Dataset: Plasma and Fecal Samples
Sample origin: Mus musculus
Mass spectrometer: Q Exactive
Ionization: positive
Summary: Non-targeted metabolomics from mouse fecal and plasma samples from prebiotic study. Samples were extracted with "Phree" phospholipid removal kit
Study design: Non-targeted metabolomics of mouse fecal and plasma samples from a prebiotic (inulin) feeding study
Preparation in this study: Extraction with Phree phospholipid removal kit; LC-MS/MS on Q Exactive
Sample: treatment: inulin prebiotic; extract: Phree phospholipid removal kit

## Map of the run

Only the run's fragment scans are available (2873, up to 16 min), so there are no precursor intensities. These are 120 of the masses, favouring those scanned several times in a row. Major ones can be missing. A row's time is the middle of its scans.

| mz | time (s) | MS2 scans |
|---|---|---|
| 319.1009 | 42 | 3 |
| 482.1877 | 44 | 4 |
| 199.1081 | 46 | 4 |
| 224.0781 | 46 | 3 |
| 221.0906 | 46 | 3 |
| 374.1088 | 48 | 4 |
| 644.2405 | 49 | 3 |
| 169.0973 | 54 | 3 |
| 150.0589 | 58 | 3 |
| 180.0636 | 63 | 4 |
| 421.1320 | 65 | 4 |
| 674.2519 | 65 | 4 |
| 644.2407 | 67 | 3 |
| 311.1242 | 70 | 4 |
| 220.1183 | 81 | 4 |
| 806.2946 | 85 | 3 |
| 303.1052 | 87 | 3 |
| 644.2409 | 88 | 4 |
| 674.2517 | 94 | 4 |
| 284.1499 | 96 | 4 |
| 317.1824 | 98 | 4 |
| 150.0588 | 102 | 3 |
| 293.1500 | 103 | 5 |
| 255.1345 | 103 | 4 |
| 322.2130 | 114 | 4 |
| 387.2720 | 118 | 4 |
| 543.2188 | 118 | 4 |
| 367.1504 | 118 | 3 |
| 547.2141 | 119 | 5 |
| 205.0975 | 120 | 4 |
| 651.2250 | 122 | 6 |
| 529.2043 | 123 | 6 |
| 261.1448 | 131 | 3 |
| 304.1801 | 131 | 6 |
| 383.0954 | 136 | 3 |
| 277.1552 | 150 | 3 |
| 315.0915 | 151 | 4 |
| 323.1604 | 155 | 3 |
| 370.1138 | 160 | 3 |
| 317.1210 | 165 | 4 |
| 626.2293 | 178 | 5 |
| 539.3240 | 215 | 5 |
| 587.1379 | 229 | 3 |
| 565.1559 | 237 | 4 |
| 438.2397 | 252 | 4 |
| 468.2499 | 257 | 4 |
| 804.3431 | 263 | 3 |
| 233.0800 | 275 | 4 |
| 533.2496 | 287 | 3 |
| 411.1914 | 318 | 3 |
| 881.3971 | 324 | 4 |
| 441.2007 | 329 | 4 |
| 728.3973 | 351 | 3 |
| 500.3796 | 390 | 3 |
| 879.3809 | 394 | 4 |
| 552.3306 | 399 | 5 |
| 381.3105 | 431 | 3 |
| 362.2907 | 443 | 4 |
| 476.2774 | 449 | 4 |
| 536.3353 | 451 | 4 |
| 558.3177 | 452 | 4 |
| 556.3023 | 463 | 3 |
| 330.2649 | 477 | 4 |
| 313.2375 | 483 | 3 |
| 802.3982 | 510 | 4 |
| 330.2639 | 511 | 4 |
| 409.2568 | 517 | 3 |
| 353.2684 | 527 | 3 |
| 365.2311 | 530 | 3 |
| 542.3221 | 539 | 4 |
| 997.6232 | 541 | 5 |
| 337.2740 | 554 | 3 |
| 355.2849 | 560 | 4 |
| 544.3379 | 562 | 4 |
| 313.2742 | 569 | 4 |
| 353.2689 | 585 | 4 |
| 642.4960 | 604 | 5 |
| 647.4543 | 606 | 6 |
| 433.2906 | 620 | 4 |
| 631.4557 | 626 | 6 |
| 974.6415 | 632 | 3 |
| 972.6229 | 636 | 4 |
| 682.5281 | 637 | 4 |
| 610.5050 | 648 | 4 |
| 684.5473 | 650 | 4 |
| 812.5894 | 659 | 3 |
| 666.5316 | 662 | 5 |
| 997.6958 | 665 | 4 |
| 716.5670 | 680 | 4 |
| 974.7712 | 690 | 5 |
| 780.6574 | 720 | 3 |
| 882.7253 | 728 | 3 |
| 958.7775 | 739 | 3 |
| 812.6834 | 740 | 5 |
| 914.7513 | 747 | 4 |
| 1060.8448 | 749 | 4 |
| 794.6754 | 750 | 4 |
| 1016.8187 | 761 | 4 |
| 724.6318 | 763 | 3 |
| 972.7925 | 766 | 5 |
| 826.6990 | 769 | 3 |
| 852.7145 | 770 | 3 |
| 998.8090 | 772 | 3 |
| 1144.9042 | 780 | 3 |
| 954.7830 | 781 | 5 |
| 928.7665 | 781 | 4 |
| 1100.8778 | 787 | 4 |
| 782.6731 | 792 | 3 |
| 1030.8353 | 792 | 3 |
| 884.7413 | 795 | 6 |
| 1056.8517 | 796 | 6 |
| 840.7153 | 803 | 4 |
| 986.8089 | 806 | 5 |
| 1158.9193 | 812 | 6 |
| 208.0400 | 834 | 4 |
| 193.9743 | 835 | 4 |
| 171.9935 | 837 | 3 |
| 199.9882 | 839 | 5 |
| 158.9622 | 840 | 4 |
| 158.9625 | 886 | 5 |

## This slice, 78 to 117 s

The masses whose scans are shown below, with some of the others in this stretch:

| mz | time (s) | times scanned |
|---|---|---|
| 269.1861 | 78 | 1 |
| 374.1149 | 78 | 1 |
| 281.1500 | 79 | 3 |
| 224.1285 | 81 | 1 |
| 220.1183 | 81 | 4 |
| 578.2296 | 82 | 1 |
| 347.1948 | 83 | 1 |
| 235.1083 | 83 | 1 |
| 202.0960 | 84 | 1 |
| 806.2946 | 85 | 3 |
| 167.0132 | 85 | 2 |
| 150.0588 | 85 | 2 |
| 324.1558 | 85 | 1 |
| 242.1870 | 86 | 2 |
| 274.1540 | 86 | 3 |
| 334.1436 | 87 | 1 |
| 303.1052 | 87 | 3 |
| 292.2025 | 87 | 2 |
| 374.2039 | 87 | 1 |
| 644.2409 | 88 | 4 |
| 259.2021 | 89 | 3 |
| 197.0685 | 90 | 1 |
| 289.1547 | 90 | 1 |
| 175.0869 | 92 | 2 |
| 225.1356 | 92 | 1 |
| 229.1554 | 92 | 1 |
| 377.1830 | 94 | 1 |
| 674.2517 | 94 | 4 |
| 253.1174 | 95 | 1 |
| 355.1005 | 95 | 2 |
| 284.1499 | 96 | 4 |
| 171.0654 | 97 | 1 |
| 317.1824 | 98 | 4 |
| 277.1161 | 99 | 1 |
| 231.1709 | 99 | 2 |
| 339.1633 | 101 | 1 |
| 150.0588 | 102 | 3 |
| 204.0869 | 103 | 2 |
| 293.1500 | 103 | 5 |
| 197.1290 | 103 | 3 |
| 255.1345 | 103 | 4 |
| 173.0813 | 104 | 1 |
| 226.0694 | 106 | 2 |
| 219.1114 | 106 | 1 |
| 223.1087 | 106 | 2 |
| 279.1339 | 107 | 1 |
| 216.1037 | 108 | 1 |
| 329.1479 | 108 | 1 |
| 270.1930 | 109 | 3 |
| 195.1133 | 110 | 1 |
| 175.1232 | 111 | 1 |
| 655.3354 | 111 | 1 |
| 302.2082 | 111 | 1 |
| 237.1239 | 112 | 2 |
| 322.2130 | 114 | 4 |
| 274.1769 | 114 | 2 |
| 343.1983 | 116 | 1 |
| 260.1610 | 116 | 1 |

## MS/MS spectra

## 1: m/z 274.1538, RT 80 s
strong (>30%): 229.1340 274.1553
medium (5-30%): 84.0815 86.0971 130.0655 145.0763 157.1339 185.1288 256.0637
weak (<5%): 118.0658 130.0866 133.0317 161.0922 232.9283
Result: Fragments with one fitting formula: 157.1339 C8H17N2O+, 145.0763 C9H9N2+, 130.0866 C6H12NO2+, 130.0655 C9H8N+, 118.0658 C8H8N+, 86.0971 C5H12N+, 84.0815 C5H10N+.

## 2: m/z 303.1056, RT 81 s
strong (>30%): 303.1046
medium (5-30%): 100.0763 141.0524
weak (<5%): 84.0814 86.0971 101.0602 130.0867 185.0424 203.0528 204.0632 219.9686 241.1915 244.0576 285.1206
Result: Mass differences fit C6H10O5 to 141.0524. Fragments with one fitting formula: 130.0867 C6H12NO2+, 101.0602 C5H9O2+, 100.0763 C5H10NO+, 86.0971 C5H12N+, 84.0814 C5H10N+.

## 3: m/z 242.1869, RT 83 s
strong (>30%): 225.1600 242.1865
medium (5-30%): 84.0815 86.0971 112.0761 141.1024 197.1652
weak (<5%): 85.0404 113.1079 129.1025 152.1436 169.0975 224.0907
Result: C12H24N3O2+; most likely C12H23N3O2 as [M+H]+. No structure assigned.
Peak assignments: m/z 84.0815 C5H10N+ | m/z 86.0971 C5H12N+ | m/z 112.0761 C6H10NO+ | m/z 113.1079 C6H13N2+ | m/z 129.1025 C6H13N2O+ | m/z 141.1024 C7H13N2O+ | m/z 152.1436 C10H18N+ | m/z 197.1652 C11H21N2O+ | m/z 225.1600 C12H21N2O2+ | m/z 242.1865 C12H24N3O2+ precursor
Ranked candidates for C12H23N3O2 [M+H]+: 3-(4-aminobutyl)-6-(2-methylpropyl)piperazine-2,5-dione, CC(C)CC1NC(=O)C(CCCCN)NC1=O (0.40) | 3-(4-aminobutyl)-6-[(2S)-butan-2-yl]piperazine-2,5-dione, CCC(C)C1NC(=O)C(CCCCN)NC1=O (in silico) (0.10) | none of these (0.50)

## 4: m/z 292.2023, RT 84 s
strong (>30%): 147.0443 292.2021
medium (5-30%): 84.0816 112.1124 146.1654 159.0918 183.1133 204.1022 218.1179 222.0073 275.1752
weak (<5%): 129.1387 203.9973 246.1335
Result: Tentatively p-Coumaroyl spermidine, NCCCNCCCCNC(=O)C=Cc1ccc(O)cc1 (C16H25N3O2, [M+H]+). Likely class: Benzene and substituted derivatives.
Peak assignments: m/z 84.0816 C5H10N+ | m/z 112.1124 C7H14N+ | m/z 129.1387 C7H17N2+ | m/z 146.1654 C7H20N3+ | m/z 147.0443 C9H7O2+ | m/z 159.0918 C10H11N2+ | m/z 183.1133 C9H15N2O2+ | m/z 204.1022 C12H14NO2+ | m/z 218.1179 C13H16NO2+ | m/z 275.1752 C16H23N2O2+ | m/z 292.2021 C16H26N3O2+ precursor
Ranked candidates for C16H25N3O2 [M+H]+: p-Coumaroyl spermidine, NCCCNCCCCNC(=O)C=Cc1ccc(O)cc1 (0.64) | none of these (0.36)

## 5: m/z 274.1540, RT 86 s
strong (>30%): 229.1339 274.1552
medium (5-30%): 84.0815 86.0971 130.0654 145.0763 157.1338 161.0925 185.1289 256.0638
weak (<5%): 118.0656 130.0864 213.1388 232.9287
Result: Tentative formulas, best first: C15H20N3O2+, score 0.19. Mass differences fit CH3NO to 229.1339. Fragments with one fitting formula: 145.0763 C9H9N2+, 130.0654 C9H8N+, 118.0656 C8H8N+, 86.0971 C5H12N+, 84.0815 C5H10N+.

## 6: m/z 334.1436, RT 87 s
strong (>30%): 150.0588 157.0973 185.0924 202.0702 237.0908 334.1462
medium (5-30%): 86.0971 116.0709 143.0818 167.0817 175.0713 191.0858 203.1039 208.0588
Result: Tentative formulas, best first: C13H24N3O5S+, score 0.52. Top candidate: [M+H]+ of C13H23N3O5S. If C13H24N3O5S+: fragments: 237.0908 C8H17N2O4S+, 203.1039 C8H15N2O4+, 191.0858 C7H15N2O2S+, 185.0924 C8H13N2O3+, 175.0713 C6H11N2O4+, 167.0817 C8H11N2O2+, 157.0973 C7H13N2O2+, 150.0588 C5H12NO2S+, 143.0818 C6H11N2O2+, 116.0709 C5H10NO2+, 86.0971 C5H12N+.

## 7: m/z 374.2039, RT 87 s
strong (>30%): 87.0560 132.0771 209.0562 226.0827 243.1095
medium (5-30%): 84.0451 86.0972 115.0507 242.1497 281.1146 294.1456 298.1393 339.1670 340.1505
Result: Tentatively Asn-Gln-Ile, CCC(C)C(NC(=O)C(CCC(N)=O)NC(=O)C(N)CC(N)=O)C(=O)O or a related isomer (C15H27N5O6, [M+H]+). Likely class: Polypeptides.
Peak assignments: m/z 84.0451 C4H6NO+ | m/z 86.0972 C5H12N+ | m/z 87.0560 C3H7N2O+ | m/z 115.0507 C4H7N2O2+ | m/z 132.0771 C4H10N3O2+ | m/z 226.0827 C9H12N3O4+ | m/z 242.1497 C11H20N3O3+ | m/z 243.1095 C9H15N4O4+ | m/z 281.1146 C13H17N2O5+ | m/z 294.1456 C14H20N3O4+ | m/z 298.1393 C13H20N3O5+ | m/z 339.1670 C15H23N4O5+
Ranked candidates for C15H27N5O6 [M+H]+: Asn-Gln-Ile, CCC(C)C(NC(=O)C(CCC(N)=O)NC(=O)C(N)CC(N)=O)C(=O)O (0.20) | Asn-Gln-Leu, CC(C)CC(NC(=O)C(CCC(N)=O)NC(=O)C(N)CC(N)=O)C(=O)O (0.11) | none of these (0.69)

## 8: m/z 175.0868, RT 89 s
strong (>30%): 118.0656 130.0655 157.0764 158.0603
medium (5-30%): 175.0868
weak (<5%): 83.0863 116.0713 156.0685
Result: C10H11N2O+; most likely C10H10N2O as [M+H]+. No structure assigned.
Peak assignments: m/z 118.0656 C8H8N+ | m/z 130.0655 C9H8N+ | m/z 157.0764 C10H9N2+ | m/z 158.0603 C10H8NO+ | m/z 175.0868 C10H11N2O+ precursor
Ranked candidates for C10H10N2O [M+H]+: 2-amino-1-(1H-indol-3-yl)ethanone, NCC(=O)c1c[nH]c2ccccc12 (0.33) | none of these (0.67)

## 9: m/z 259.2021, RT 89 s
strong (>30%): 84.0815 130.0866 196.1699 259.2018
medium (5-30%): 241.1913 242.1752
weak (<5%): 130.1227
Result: C13H27N2O3+; most likely C13H26N2O3 as [M+H]+. No structure assigned.
Peak assignments: m/z 84.0815 C5H10N+ | m/z 130.0866 C6H12NO2+ | m/z 196.1699 C12H22NO+ | m/z 241.1913 C13H25N2O2+ | m/z 242.1752 C13H24NO3+ | m/z 259.2018 C13H27N2O3+ precursor

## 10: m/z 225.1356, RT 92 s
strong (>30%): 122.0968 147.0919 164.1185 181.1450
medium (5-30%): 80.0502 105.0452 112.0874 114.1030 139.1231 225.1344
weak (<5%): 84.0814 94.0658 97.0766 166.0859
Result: C10H17N4O2+; most likely C10H16N4O2 as [M+H]+. No structure assigned.
Peak assignments: m/z 80.0502 C5H6N+ | m/z 84.0814 C5H10N+ | m/z 97.0766 C5H9N2+ | m/z 105.0452 C6H5N2+ | m/z 112.0874 C5H10N3+ | m/z 114.1030 C5H12N3+ | m/z 122.0968 C8H12N+ | m/z 139.1231 C8H15N2+ | m/z 147.0919 C9H11N2+ | m/z 164.1185 C9H14N3+ | m/z 181.1450 C9H17N4+ | m/z 225.1344 C10H17N4O2+ precursor

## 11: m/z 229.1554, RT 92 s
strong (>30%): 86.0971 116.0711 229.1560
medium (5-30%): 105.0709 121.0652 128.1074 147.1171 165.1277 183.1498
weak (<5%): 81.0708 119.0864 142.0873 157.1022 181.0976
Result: C11H21N2O3+; most likely C11H20N2O3 as [M+H]+. No structure assigned. Likely class: Carboxylic acids and derivatives.
Peak assignments: m/z 81.0708 C6H9+ | m/z 86.0971 C5H12N+ | m/z 105.0709 C8H9+ | m/z 116.0711 C5H10NO2+ | m/z 119.0864 C9H11+ | m/z 121.0652 C8H9O+ | m/z 128.1074 C7H14NO+ | m/z 142.0873 C7H12NO2+ | m/z 181.0976 C9H13N2O2+ | m/z 183.1498 C10H19N2O+ | m/z 229.1560 C11H21N2O3+ precursor
Ranked candidates for C11H20N2O3 [M+H]+: H-Ile-Pro-OH, CCC(C)C(N)C(=O)N1CCCC1C(=O)O (0.07) | Leucylproline, CC(C)CC(N)C(=O)N1CCCC1C(=O)O (0.05) | none of these (0.88)

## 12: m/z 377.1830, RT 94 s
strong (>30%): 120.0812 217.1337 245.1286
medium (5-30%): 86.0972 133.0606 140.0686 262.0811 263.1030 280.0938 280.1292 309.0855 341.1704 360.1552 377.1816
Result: C18H25N4O5+; most likely C18H24N4O5 as [M+H]+. No structure assigned.
Peak assignments: m/z 86.0972 C5H12N+ | m/z 120.0812 C8H10N+ | m/z 133.0606 C4H9N2O3+ | m/z 217.1337 C13H17N2O+ | m/z 245.1286 C14H17N2O2+ | m/z 263.1030 C13H15N2O4+ | m/z 280.0938 C12H14N3O5+ | m/z 280.1292 C13H18N3O4+ | m/z 360.1552 C18H22N3O5+ | m/z 377.1816 C18H25N4O5+ precursor
Ranked candidates for C18H24N4O5 [M+H]+: Pro-Phe-Asn, NC(=O)CC(NC(=O)C(Cc1ccccc1)NC(=O)C1CCCN1)C(=O)O (0.39) | none of these (0.61)

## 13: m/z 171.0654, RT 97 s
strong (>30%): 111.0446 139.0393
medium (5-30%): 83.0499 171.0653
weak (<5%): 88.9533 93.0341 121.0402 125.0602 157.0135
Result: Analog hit: 2,6-Dimethoxy-4-methylphenol | COc1cc(C)cc(OC)c1O | [M+H]+ | delta +1.9793 | +O -CH2. So [M+H]+ of C8H10O4. Treat the relationship as a lead only.
Peak assignments: m/z 83.0499 C5H7O+ | m/z 93.0341 C6H5O+ | m/z 111.0446 C6H7O2+ | m/z 139.0393 C7H7O3+ | m/z 171.0653 C8H11O4+ precursor

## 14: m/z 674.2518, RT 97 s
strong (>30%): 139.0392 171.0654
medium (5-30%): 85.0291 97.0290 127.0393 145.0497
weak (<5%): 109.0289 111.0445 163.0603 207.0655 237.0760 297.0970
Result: Composition C26H44NO19+; not identified further.
Peak assignments: m/z 85.0291 C4H5O2+ | m/z 97.0290 C5H5O2+ | m/z 111.0445 C6H7O2+ | m/z 127.0393 C6H7O3+ | m/z 139.0392 C7H7O3+ | m/z 145.0497 C6H9O4+ | m/z 163.0603 C6H11O5+ | m/z 171.0654 C8H11O4+ | m/z 297.0970 C14H17O7+

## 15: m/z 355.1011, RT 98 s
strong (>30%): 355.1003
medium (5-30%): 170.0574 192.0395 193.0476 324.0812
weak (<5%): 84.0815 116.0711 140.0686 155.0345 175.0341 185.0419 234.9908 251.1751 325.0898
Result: Tentatively Leonuriside A, COc1cc(O)cc(OC)c1OC1OC(CO)C(O)C(O)C1O or a related isomer (C14H20O9, [M+Na]+). Likely class: Organooxygen compounds.
Peak assignments: m/z 155.0345 C7H7O4+ | m/z 170.0574 C8H10O4+• | m/z 185.0419 C6H10NaO5+ | m/z 192.0395 C8H9NaO4+• | m/z 193.0476 C8H10NaO4+ | m/z 324.0812 C13H17NaO8+• | m/z 325.0898 C13H18NaO8+ | m/z 355.1003 C14H20NaO9+ precursor
Ranked candidates for C14H20O9 [M+Na]+: Leonuriside A, COc1cc(O)cc(OC)c1OC1OC(CO)C(O)C(O)C1O (0.31) | Koaburaside, COc1cc(OC2OC(CO)C(O)C(O)C2O)cc(OC)c1O (0.16) | none of these (0.53)

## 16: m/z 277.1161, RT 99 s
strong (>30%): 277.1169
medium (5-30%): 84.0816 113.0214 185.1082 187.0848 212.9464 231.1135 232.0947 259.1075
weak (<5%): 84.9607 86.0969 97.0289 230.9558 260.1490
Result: Composition C12H18N2NaO4+; not identified further.
Peak assignments: m/z 84.0816 C5H10N+ | m/z 86.0969 C5H12N+ | m/z 97.0289 C5H5O2+ | m/z 113.0214 C3H6NaO3+ | m/z 185.1082 C12H13N2+ | m/z 187.0848 C9H12N2NaO+ | m/z 232.0947 C11H15NNaO3+ | m/z 277.1169 C12H18N2NaO4+ precursor

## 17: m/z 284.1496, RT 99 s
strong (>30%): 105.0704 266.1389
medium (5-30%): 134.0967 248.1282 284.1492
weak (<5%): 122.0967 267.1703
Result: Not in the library, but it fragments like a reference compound (OCC(O)C(O)C(O)C(CO)NCCc1ccccc1) offset by -2.0157 = -H2. Formula C14H21NO5, [M+H]+. Reads as two fewer hydrogens (one more ring or double bond).
Peak assignments: m/z 105.0704 C8H9+ | m/z 122.0967 C8H12N+ | m/z 134.0967 C9H12N+ | m/z 248.1282 C14H18NO3+ | m/z 266.1389 C14H20NO4+ | m/z 284.1492 C14H22NO5+ precursor

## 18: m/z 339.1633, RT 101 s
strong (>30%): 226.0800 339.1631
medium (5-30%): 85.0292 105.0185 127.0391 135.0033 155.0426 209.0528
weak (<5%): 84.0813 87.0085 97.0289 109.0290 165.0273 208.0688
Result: C13H24N4NaO5+; most likely C13H24N4O5 as [M+Na]+. No structure assigned.
Peak assignments: m/z 84.0813 C5H10N+ | m/z 85.0292 C4H5O2+ | m/z 87.0085 C3H3O3+ | m/z 97.0289 C5H5O2+ | m/z 105.0185 C3H5O4+ | m/z 127.0391 C6H7O3+ | m/z 135.0033 C2H3N2O5+ | m/z 155.0426 C4H8N2NaO3+ | m/z 165.0273 C5H6N2NaO3+ | m/z 209.0528 C7H10N2NaO4+ | m/z 226.0800 C7H13N3NaO4+ | m/z 339.1631 C13H24N4NaO5+ precursor

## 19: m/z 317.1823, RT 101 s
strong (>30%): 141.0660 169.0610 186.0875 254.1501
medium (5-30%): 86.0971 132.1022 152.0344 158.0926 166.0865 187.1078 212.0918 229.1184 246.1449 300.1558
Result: Elutes with scan 18, and together they fit one molecule, C13H24N4O5, as [M+Na]+ there and [M+H]+ here. That would make the ion C13H25N4O5+.
Peak assignments: m/z 86.0971 C5H12N+ | m/z 132.1022 C6H14NO2+ | m/z 141.0660 C6H9N2O2+ | m/z 152.0344 C7H6NO3+ | m/z 158.0926 C6H12N3O2+ | m/z 166.0865 C9H12NO2+ | m/z 169.0610 C7H9N2O3+ | m/z 186.0875 C7H12N3O3+ | m/z 187.1078 C8H15N2O3+ | m/z 212.0918 C10H14NO4+ | m/z 229.1184 C10H17N2O4+ | m/z 246.1449 C10H20N3O4+ | m/z 254.1501 C12H20N3O3+ | m/z 300.1558 C13H22N3O5+
Ranked candidates for C13H24N4O5 [M+H]+: Ala-Asn-Leu, CC(C)CC(NC(=O)C(CC(N)=O)NC(=O)C(C)N)C(=O)O (0.14) | Ala-Asn-Ile, CCC(C)C(NC(=O)C(CC(N)=O)NC(=O)C(C)N)C(=O)O (0.07) | none of these (0.79)

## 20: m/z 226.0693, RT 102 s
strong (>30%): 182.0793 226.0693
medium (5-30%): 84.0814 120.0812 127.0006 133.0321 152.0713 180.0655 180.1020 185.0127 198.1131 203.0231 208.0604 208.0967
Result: Ion formula probably C8H13NNaO5+. Another ion of the same compound would help confirm this.

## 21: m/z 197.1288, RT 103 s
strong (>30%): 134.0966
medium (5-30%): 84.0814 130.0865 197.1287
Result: Composition C10H17N2O2+; not identified further. Likely class: Carboxylic acids and derivatives.
Peak assignments: m/z 84.0814 C5H10N+ | m/z 130.0865 C6H12NO2+ | m/z 134.0966 C9H12N+ | m/z 197.1287 C10H17N2O2+ precursor

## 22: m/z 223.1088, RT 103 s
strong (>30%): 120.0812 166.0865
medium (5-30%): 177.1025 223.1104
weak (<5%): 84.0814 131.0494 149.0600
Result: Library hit: Glycyl-L-phenylalanine; C11H14N2O3; [M+H]+; NCC(=O)NC(Cc1ccccc1)C(=O)O. Compound class: Carboxylic acids and derivatives.
Peak assignments: m/z 120.0812 C8H10N+ phenylalanine immonium | m/z 131.0494 C9H7O+ | m/z 149.0600 C9H9O2+ from *C(Cc1ccccc1)C(=O)O | m/z 166.0865 C9H12NO2+ from *NC(Cc1ccccc1)C(=O)O | m/z 177.1025 C10H13N2O+ | m/z 223.1104 C11H15N2O3+ precursor

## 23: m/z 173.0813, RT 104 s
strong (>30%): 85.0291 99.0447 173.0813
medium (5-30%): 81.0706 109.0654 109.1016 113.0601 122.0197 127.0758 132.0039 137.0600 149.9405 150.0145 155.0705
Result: Mass differences fit H2O to 155.0705, 2 H2O to 137.0600, CH2O2 to 127.0758, CH2O2 + H2O to 109.0654. Fragments with one fitting formula: 127.0758 C7H11O2+, 113.0601 C6H9O2+, 109.0654 C7H9O+, 99.0447 C5H7O2+, 85.0291 C4H5O2+, 81.0706 C6H9+.

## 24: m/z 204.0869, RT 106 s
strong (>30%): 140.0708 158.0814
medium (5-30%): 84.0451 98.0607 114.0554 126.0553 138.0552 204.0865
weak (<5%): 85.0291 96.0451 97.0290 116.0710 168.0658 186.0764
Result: Composition C8H14NO5+; not identified further.
Peak assignments: m/z 84.0451 C4H6NO+ | m/z 98.0607 C5H8NO+ | m/z 114.0554 C5H8NO2+ | m/z 126.0553 C6H8NO2+ | m/z 138.0552 C7H8NO2+ | m/z 140.0708 C7H10NO2+ | m/z 158.0814 C7H12NO3+ | m/z 186.0764 C8H12NO4+ | m/z 204.0865 C8H14NO5+ precursor

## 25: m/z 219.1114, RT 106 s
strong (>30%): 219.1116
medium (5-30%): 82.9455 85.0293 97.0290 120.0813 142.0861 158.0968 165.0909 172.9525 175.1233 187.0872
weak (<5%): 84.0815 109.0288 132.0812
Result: Ion formula probably C10H16N2NaO2+. Another ion of the same compound would help confirm this.
Peak assignments: m/z 84.0815 C5H10N+ | m/z 85.0293 C4H5O2+ | m/z 97.0290 C5H5O2+ | m/z 109.0288 C6H5O2+ | m/z 120.0813 C8H10N+ | m/z 132.0812 C9H10N+ | m/z 142.0861 C7H12NO2+ | m/z 165.0909 C10H13O2+ | m/z 219.1116 C10H16N2NaO2+ precursor

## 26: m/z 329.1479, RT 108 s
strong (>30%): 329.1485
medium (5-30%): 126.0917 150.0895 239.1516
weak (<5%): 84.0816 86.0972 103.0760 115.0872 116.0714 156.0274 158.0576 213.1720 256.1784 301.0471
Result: Ion formula probably C16H22N2NaO4+.
Peak assignments: m/z 84.0816 C5H10N+ | m/z 86.0972 C5H12N+ | m/z 103.0760 C5H11O2+ | m/z 115.0872 C5H11N2O+ | m/z 116.0714 C5H10NO2+ | m/z 126.0917 C7H12NO+ | m/z 150.0895 C7H13NNaO+ | m/z 156.0274 C4H7NNaO4+ | m/z 158.0576 C8H9NNaO+ | m/z 239.1516 C14H20N2Na+ | m/z 329.1485 C16H22N2NaO4+ precursor

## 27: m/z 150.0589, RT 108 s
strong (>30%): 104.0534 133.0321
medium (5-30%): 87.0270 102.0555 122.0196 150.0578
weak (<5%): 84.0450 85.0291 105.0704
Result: [M+H]+ of C5H11NO2S: Methionine, CSCCC(N)C(=O)O. Likely class: Carboxylic acids and derivatives.
Peak assignments: m/z 87.0270 C4H7S+ | m/z 102.0555 C4H8NO2+ | m/z 104.0534 C4H10NS+ | m/z 133.0321 C5H9O2S+ | m/z 150.0578 C5H12NO2S+ precursor
Ranked candidates for C5H11NO2S [M+H]+: Methionine, CSCCC(N)C(=O)O (0.91) | none of these (0.09)

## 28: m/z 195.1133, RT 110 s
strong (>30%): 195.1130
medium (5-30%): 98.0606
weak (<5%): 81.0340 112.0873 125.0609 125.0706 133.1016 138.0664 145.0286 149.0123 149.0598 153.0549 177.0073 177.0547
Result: Ion formula probably C10H15N2O2+.

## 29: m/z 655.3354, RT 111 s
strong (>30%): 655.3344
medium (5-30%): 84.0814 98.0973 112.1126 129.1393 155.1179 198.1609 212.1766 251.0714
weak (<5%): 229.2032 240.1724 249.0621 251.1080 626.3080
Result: C34H47N4O9+; most likely C34H46N4O9 as [M+H]+. No structure assigned.
Peak assignments: m/z 84.0814 C5H10N+ | m/z 98.0973 C6H12N+ | m/z 112.1126 C7H14N+ | m/z 129.1393 C7H17N2+ | m/z 155.1179 C8H15N2O+ | m/z 198.1609 C10H20N3O+ | m/z 212.1766 C11H22N3O+ | m/z 229.2032 C11H25N4O+ | m/z 251.0714 C16H11O3+ | m/z 251.1080 C17H15O2+ | m/z 626.3080 C33H44N3O9+ | m/z 655.3344 C34H47N4O9+ precursor

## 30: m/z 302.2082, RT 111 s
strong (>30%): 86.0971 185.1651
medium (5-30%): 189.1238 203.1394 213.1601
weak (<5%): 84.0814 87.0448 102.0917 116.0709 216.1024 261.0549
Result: C14H28N3O4+; most likely C14H27N3O4 as [M+H]+. No structure assigned. Likely class: Polypeptides.
Peak assignments: m/z 86.0971 C5H12N+ | m/z 102.0917 C5H12NO+ | m/z 185.1651 C10H21N2O+ | m/z 189.1238 C8H17N2O3+ | m/z 203.1394 C9H19N2O3+ | m/z 213.1601 C11H21N2O2+

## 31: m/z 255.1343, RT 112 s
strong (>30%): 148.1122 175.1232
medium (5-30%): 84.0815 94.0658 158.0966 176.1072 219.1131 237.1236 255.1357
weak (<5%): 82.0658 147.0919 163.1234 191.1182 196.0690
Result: [M+H]+ of C12H18N2O4, probably pyrraline, NC(CCCCn1c(C=O)ccc1CO)C(=O)O.
Peak assignments: m/z 84.0815 C5H10N+ | m/z 94.0658 C6H8N+ | m/z 147.0919 C9H11N2+ | m/z 148.1122 C10H14N+ | m/z 158.0966 C11H12N+ | m/z 175.1232 C11H15N2+ | m/z 176.1072 C11H14NO+ | m/z 191.1182 C11H15N2O+ | m/z 219.1131 C12H15N2O2+ | m/z 237.1236 C12H17N2O3+ | m/z 255.1357 C12H19N2O4+ precursor
Ranked candidates for C12H18N2O4 [M+H]+: pyrraline, NC(CCCCn1c(C=O)ccc1CO)C(=O)O (0.70) | NC(CCCCc1cc(CO)[nH]c1C=O)C(=O)O (0.04) | none of these (0.26)

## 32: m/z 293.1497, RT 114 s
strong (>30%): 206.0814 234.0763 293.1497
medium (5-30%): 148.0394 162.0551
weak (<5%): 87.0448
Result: Ion formula probably C15H21N2O4+. Another ion of the same compound would help confirm this.
Peak assignments: m/z 148.0394 C8H6NO2+ | m/z 162.0551 C9H8NO2+ | m/z 206.0814 C11H12NO3+ | m/z 234.0763 C12H12NO4+ | m/z 293.1497 C15H21N2O4+ precursor

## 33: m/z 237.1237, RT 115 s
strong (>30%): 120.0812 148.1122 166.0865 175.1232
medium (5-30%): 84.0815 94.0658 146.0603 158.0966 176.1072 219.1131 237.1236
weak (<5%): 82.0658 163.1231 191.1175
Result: Composition C12H17N2O3+; not identified further.
Peak assignments: m/z 82.0658 C5H8N+ | m/z 84.0815 C5H10N+ | m/z 94.0658 C6H8N+ | m/z 120.0812 C8H10N+ | m/z 146.0603 C9H8NO+ | m/z 148.1122 C10H14N+ | m/z 158.0966 C11H12N+ | m/z 166.0865 C9H12NO2+ | m/z 175.1232 C11H15N2+ | m/z 176.1072 C11H14NO+ | m/z 191.1175 C11H15N2O+ | m/z 219.1131 C12H15N2O2+ | m/z 237.1236 C12H17N2O3+ precursor

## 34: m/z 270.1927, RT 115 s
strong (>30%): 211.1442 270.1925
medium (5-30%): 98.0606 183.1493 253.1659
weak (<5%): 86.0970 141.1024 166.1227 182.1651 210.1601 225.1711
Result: Composition C12H24N5O2+; not identified further. Likely class: Carboxylic acids and derivatives.
Peak assignments: m/z 98.0606 C5H8NO+ | m/z 182.1651 C10H20N3+ | m/z 183.1493 C10H19N2O+ | m/z 210.1601 C11H20N3O+ | m/z 211.1442 C11H19N2O2+ | m/z 253.1659 C12H21N4O2+ | m/z 270.1925 C12H24N5O2+ precursor

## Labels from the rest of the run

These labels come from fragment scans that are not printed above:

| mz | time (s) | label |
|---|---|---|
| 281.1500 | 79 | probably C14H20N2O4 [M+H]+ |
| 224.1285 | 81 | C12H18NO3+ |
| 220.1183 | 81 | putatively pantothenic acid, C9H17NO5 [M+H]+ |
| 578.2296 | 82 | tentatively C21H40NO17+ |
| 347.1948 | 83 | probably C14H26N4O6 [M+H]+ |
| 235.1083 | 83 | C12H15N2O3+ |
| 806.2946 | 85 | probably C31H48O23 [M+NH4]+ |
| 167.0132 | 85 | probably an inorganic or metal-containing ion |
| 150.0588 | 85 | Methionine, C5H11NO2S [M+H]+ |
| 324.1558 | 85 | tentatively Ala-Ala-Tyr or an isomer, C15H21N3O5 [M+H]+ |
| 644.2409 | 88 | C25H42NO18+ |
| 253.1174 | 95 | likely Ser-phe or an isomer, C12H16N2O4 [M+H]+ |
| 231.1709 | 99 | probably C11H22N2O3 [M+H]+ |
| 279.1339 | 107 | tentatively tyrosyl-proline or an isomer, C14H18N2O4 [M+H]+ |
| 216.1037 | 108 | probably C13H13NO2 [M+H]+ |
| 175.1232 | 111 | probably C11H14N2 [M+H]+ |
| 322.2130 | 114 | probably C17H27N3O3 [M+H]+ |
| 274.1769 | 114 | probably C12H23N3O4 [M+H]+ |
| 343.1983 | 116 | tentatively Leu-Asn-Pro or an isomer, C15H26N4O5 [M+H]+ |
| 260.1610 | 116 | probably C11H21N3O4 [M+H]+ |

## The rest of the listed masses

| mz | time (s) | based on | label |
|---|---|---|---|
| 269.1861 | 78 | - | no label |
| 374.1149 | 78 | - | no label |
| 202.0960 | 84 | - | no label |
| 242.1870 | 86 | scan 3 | probably C12H23N3O2 [M+H]+ |
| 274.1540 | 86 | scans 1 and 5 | no label |
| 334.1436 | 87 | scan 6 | no label |
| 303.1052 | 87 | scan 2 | no label |
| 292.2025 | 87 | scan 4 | tentatively p-Coumaroyl spermidine, C16H25N3O2 [M+H]+ |
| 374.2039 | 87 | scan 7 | tentatively Asn-Gln-Ile or an isomer, C15H27N5O6 [M+H]+ |
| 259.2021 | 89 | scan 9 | probably C13H26N2O3 [M+H]+ |
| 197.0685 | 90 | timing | probably [M+Na]+ of the molecule that gives 175.0869 (C10H10N2O) |
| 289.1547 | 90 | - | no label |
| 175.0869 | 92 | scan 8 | probably C10H10N2O [M+H]+ |
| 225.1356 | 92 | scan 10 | probably C10H16N4O2 [M+H]+ |
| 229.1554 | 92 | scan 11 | probably C11H20N2O3 [M+H]+ |
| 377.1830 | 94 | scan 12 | probably C18H24N4O5 [M+H]+ |
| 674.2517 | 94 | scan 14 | C26H44NO19+ |
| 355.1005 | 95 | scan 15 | tentatively Leonuriside A or an isomer, C14H20O9 [M+Na]+ |
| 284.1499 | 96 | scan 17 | probably C14H21NO5 [M+H]+ |
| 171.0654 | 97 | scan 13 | probably C8H10O4 [M+H]+ |
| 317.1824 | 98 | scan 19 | probably C13H24N4O5 [M+H]+ |
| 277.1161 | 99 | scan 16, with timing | probably [M+Na]+ of the molecule that gives 255.1345 (likely pyrraline) |
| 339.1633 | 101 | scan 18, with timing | probably [M+Na]+ of the molecule that gives 317.1824 (C13H24N4O5) |
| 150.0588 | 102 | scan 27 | Methionine, C5H11NO2S [M+H]+ |
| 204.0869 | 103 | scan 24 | C8H14NO5+ |
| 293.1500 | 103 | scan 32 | tentatively C15H21N2O4+ |
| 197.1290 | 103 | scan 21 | C10H17N2O2+ |
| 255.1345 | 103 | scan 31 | likely pyrraline, C12H18N2O4 [M+H]+ |
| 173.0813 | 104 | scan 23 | no label |
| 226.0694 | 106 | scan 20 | tentatively C8H13NNaO5+ |
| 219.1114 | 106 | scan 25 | tentatively C10H16N2NaO2+ |
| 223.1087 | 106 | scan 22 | putatively Glycyl-L-phenylalanine, C11H14N2O3 [M+H]+ |
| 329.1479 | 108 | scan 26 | tentatively C16H22N2NaO4+ |
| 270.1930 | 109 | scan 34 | C12H24N5O2+ |
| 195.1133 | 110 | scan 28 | tentatively C10H15N2O2+ |
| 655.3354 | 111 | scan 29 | probably C34H46N4O9 [M+H]+ |
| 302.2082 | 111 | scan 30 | probably C14H27N3O4 [M+H]+ |
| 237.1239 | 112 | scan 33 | C12H17N2O3+ |

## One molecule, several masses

- At 92 s, 2 masses probably come from one molecule, C10H10N2O: 175.0869 [M+H]+ and 197.0685 [M+Na]+.
- At 98 s, 2 masses probably come from one molecule, C13H24N4O5: 317.1824 [M+H]+ and 339.1633 [M+Na]+.
- At 103 s, 2 masses probably come from one molecule, likely pyrraline (C12H18N2O4): 255.1345 [M+H]+ and 277.1161 [M+Na]+.